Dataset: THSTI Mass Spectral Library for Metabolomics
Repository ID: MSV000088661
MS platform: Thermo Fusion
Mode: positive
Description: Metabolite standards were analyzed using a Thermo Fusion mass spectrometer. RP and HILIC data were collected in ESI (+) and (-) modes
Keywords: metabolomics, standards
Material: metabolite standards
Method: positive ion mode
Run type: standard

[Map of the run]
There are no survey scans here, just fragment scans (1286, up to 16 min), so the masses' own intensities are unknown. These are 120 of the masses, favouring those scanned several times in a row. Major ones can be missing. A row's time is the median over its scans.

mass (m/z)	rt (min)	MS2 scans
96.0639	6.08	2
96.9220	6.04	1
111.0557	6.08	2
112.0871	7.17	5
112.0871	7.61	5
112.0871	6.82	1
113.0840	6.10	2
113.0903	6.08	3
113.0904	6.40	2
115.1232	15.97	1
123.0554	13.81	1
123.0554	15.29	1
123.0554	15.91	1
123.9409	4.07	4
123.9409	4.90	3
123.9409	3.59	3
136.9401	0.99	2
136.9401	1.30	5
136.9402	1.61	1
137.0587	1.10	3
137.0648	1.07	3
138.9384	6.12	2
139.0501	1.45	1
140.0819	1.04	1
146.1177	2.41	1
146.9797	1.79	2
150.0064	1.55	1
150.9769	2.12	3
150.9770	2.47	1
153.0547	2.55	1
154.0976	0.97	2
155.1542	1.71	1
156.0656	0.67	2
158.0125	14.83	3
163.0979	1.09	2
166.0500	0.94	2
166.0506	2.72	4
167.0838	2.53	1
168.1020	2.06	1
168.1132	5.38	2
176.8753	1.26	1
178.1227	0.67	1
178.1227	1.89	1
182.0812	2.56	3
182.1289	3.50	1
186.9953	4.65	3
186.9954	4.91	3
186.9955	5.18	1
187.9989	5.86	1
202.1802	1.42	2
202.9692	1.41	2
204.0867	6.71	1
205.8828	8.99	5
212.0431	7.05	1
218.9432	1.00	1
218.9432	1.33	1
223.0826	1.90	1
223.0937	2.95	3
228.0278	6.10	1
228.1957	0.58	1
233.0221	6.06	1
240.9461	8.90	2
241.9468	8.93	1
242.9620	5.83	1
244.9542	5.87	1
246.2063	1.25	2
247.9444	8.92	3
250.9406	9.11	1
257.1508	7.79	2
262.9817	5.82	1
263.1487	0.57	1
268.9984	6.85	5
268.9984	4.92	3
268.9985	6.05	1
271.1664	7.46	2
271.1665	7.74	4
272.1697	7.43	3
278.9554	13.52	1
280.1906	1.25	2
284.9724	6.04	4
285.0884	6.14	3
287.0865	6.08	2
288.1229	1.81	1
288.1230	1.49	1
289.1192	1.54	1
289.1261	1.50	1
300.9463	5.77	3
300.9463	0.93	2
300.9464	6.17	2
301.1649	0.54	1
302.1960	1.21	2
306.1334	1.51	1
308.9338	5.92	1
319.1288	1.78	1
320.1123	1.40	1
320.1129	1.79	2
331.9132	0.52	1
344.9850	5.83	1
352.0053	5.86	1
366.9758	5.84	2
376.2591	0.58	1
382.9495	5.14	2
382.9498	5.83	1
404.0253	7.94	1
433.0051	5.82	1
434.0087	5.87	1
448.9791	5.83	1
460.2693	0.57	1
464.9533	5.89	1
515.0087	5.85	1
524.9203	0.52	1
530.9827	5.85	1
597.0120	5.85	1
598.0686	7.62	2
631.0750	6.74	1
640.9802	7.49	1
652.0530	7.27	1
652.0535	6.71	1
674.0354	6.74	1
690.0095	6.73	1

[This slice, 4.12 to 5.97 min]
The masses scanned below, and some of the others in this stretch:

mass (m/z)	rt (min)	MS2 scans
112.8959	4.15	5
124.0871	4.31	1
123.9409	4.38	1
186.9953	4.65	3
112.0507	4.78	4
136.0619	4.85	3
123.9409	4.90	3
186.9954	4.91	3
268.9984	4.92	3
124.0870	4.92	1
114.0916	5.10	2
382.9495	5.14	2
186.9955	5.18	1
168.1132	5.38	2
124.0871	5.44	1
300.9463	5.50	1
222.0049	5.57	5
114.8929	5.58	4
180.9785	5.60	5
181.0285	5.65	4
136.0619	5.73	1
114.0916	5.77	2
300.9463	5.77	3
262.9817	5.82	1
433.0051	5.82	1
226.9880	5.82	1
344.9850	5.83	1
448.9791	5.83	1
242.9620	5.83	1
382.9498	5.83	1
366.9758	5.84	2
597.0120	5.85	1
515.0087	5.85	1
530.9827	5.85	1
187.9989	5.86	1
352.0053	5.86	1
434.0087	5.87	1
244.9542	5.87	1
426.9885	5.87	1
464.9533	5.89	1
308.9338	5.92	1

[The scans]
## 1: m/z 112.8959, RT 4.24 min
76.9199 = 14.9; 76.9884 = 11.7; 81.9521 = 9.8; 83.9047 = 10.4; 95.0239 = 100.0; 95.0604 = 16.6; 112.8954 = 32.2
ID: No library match. Formula: undetermined. Losses from the precursor: HCl to 76.9199.

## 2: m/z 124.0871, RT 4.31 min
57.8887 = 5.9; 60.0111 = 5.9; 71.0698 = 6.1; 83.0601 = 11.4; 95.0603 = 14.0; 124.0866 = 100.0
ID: Ion formula C6H10N3+; adduct and structure open. Confidence 0.99.
Assigned peaks: 83.0601 C4H7N2+; 95.0603 C5H7N2+; 124.0866 precursor

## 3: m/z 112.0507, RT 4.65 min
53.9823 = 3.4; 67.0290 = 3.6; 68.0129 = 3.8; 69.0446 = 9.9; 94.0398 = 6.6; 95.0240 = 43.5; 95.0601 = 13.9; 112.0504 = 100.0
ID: Cytosine, C4H5N3O, [M+H]+, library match (level 2). SMILES Nc1ccnc(=O)[nH]1.
Assigned peaks: 67.0290 C3H3N2+; 68.0129 C3H2NO+; 69.0446 C3H5N2+; 94.0398 C4H4N3+; 95.0240 C4H3N2O+; 112.0504 precursor

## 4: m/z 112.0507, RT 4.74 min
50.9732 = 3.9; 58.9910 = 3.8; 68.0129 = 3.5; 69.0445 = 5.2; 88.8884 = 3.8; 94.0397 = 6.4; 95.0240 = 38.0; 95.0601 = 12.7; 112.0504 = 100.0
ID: Tentatively Cytosine, N=c1ccnc(O)[nH]1 or a related isomer (C4H5N3O, [M+H]+). Confidence 0.50. Likely class: Diazines.
Ranked candidates for C4H5N3O [M+H]+: Cytosine, N=c1ccnc(O)[nH]1 0.37; none of these 0.63
Assigned peaks: 68.0129 C3H2NO+; 69.0445 C3H5N2+; 94.0397 C4H4N3+; 95.0240 C4H3N2O+; 112.0504 precursor

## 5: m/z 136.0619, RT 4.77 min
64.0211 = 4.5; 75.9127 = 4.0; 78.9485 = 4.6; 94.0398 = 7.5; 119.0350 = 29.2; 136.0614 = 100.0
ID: Ion formula C5H6N5+; adduct and structure open. Confidence 1.00. Likely class: Imidazopyrimidines.
Assigned peaks: 94.0398 C4H4N3+; 119.0350 C5H3N4+; 136.0614 precursor

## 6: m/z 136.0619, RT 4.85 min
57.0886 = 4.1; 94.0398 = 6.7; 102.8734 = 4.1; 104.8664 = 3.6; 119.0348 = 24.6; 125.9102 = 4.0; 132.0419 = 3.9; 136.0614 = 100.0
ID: Ion formula C5H6N5+; adduct and structure open. Confidence 1.00. Likely class: Imidazopyrimidines.
Assigned peaks: 94.0398 C4H4N3+; 119.0348 C5H3N4+; 136.0614 precursor

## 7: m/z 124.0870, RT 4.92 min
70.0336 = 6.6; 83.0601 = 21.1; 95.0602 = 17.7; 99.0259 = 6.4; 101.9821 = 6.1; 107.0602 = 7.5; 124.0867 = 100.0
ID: Ion formula C6H10N3+; adduct and structure open. Confidence 1.00.
Assigned peaks: 83.0601 C4H7N2+; 95.0602 C5H7N2+; 107.0602 C6H7N2+; 124.0867 precursor

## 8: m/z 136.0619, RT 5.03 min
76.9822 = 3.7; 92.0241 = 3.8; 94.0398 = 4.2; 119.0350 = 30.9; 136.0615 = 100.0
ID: Ion formula C5H6N5+; adduct and structure open. Confidence 1.00.
Assigned peaks: 92.0241 C4H2N3+; 94.0398 C4H4N3+; 119.0350 C5H3N4+; 136.0615 precursor

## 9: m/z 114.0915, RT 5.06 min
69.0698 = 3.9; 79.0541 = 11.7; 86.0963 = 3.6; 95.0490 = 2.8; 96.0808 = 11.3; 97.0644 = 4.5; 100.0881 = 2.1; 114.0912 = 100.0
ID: Ion formula C6H12NO+; adduct and structure open. Confidence 1.00.
Assigned peaks: 69.0698 C5H9+; 79.0541 C6H7+; 86.0963 C5H12N+; 96.0808 C6H10N+; 97.0644 C6H9O+; 114.0912 precursor

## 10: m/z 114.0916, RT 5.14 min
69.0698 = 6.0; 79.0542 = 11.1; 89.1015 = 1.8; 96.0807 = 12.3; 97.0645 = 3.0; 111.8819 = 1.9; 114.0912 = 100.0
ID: Ion formula C6H12NO+; adduct and structure open. Confidence 1.00.
Assigned peaks: 69.0698 C5H9+; 79.0542 C6H7+; 96.0807 C6H10N+; 97.0645 C6H9O+; 114.0912 precursor

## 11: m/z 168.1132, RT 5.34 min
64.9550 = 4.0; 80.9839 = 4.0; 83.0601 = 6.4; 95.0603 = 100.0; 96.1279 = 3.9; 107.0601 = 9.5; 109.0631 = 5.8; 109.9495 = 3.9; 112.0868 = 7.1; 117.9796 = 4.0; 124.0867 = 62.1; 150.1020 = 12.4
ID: Tentative composition C8H14N3O+. This spectrum alone may not be enough to confirm it. Confidence 0.76.
Ranked candidates for C8H13N3O [M+H]+: N-[2-(1H-imidazol-5-yl)ethyl]propanamide, CCC(=O)NCCc1cnc[nH]1 (in silico) 0.13; none of these 0.87
Assigned peaks: 83.0601 C4H7N2+; 95.0603 C5H7N2+; 107.0601 C6H7N2+; 112.0868 C5H10N3+; 124.0867 C6H10N3+; 150.1020 C8H12N3+

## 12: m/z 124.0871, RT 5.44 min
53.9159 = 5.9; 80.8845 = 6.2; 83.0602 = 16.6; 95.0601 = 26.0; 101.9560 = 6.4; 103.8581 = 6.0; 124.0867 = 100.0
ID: Ion formula C6H10N3+; adduct and structure open. Confidence 0.98.
Assigned peaks: 83.0602 C4H7N2+; 95.0601 C5H7N2+; 124.0867 precursor

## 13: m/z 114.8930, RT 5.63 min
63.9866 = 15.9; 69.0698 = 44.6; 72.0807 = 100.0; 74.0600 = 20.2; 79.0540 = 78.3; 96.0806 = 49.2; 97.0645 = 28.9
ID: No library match. Formula: undetermined.

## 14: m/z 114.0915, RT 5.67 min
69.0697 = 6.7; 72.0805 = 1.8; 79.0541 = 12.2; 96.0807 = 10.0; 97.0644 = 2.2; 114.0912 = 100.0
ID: Ion formula C6H12NO+; adduct and structure open. Confidence 1.00.
Assigned peaks: 69.0697 C5H9+; 72.0805 C4H10N+; 79.0541 C6H7+; 96.0807 C6H10N+; 97.0644 C6H9O+; 114.0912 precursor

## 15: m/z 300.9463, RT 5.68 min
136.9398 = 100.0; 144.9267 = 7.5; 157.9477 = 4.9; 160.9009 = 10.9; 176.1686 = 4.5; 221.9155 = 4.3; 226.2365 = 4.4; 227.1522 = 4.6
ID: Reads as salt cluster ion (C6H9O6Na2K2+). This scan alone may not settle the call. Confidence 0.95.

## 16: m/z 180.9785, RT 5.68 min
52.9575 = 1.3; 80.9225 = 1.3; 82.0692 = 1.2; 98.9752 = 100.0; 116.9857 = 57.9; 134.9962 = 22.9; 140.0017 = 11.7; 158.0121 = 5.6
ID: Likely inorganic or metal-containing ion. Confidence 0.80.

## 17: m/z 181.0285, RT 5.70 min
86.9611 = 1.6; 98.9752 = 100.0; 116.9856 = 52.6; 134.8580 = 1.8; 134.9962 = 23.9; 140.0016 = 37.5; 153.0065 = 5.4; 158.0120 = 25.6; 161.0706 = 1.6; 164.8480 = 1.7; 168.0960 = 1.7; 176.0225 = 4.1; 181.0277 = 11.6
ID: Reads as calcium adduct ion (CaC6H9N2O2+). Confidence 0.89.

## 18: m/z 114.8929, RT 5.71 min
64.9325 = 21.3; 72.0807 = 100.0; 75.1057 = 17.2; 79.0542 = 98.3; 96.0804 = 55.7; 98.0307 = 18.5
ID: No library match. Formula: undetermined.

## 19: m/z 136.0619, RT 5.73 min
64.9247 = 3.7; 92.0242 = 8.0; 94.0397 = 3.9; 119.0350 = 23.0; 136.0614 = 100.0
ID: Ion formula C5H6N5+; adduct and structure open. Confidence 1.00. Likely class: Imidazopyrimidines.
Assigned peaks: 92.0242 C4H2N3+; 94.0397 C4H4N3+; 119.0350 C5H3N4+; 136.0614 precursor

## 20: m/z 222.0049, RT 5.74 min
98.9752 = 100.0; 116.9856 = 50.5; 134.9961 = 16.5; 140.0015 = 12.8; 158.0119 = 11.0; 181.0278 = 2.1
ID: Reads as calcium adduct ion (CaC6H9NO4Na+). Confidence 0.94.

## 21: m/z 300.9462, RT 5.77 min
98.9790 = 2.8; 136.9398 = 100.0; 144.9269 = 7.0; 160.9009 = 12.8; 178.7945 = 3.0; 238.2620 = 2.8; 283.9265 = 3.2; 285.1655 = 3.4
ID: Reads as salt cluster ion (C6H9O6Na2K2+). This scan alone may not settle the call. Confidence 0.95.

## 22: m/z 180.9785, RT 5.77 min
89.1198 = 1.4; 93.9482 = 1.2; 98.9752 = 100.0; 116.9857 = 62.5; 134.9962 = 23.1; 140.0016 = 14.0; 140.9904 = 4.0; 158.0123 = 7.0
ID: Likely inorganic or metal-containing ion. Confidence 0.80.

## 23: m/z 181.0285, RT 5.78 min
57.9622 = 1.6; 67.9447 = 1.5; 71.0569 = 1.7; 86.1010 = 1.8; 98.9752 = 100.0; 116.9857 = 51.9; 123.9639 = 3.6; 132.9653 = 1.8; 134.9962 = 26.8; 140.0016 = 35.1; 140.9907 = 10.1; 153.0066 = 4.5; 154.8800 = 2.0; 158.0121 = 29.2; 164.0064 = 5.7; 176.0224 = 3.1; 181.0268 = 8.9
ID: Reads as calcium adduct ion (CaC6H9N2O2+). Confidence 0.89.

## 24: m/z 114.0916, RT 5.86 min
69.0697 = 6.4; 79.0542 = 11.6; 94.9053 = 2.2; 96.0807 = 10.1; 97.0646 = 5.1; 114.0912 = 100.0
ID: Likely Caprolactam, OC1=NCCCCC1 (C6H11NO, [M+H]+). Confidence 0.71.
Ranked candidates for C6H11NO [M+H]+: Caprolactam, OC1=NCCCCC1 0.71; none of these 0.29
Assigned peaks: 69.0697 C5H9+; 79.0542 C6H7+; 96.0807 C6H10N+; 97.0646 C6H9O+; 114.0912 precursor

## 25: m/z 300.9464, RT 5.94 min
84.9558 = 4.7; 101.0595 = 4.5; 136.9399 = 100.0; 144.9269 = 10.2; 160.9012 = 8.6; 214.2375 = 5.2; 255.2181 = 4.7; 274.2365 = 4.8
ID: Reads as salt cluster ion (C6H9O6Na2K2+). This scan alone may not settle the call. Confidence 0.95.

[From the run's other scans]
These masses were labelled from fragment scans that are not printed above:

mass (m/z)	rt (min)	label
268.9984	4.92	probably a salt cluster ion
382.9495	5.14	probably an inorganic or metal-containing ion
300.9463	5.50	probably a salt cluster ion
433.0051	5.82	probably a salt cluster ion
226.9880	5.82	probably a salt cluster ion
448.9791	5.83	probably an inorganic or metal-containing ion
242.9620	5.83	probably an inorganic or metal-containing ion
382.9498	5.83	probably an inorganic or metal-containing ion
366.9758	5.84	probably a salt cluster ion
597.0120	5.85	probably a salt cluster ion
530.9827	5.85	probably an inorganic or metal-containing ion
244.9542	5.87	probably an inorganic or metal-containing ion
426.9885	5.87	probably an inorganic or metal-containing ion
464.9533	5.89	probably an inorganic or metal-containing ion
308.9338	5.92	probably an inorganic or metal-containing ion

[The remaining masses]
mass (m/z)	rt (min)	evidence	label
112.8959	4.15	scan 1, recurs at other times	unknown (perhaps background, or a peak's tail)
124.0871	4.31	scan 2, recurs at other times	C6H10N3+ (perhaps background, or a peak's tail)
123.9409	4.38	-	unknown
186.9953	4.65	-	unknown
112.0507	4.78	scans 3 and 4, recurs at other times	putatively Cytosine, C4H5N3O [M+H]+ (perhaps background, or a peak's tail)
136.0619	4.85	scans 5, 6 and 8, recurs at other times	C5H6N5+ (perhaps background, or a peak's tail)
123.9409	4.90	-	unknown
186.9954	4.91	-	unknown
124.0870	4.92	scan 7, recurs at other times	C6H10N3+ (perhaps background, or a peak's tail)
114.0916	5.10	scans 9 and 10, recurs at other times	C6H12NO+ (perhaps background, or a peak's tail)
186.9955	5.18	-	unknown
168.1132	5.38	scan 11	tentatively C8H14N3O+
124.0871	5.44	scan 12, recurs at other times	C6H10N3+ (perhaps background, or a peak's tail)
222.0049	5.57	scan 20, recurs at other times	probably a calcium adduct ion (perhaps background, or a peak's tail)
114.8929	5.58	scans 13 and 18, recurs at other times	unknown (perhaps background, or a peak's tail)
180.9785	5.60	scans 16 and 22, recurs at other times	probably an inorganic or metal-containing ion (perhaps background, or a peak's tail)
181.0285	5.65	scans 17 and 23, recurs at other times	probably a calcium adduct ion (perhaps background, or a peak's tail)
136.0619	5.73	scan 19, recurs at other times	C5H6N5+ (perhaps background, or a peak's tail)
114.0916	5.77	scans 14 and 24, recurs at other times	likely Caprolactam, C6H11NO [M+H]+, usually a lab contaminant (perhaps background, or a peak's tail)
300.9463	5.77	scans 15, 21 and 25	probably a salt cluster ion
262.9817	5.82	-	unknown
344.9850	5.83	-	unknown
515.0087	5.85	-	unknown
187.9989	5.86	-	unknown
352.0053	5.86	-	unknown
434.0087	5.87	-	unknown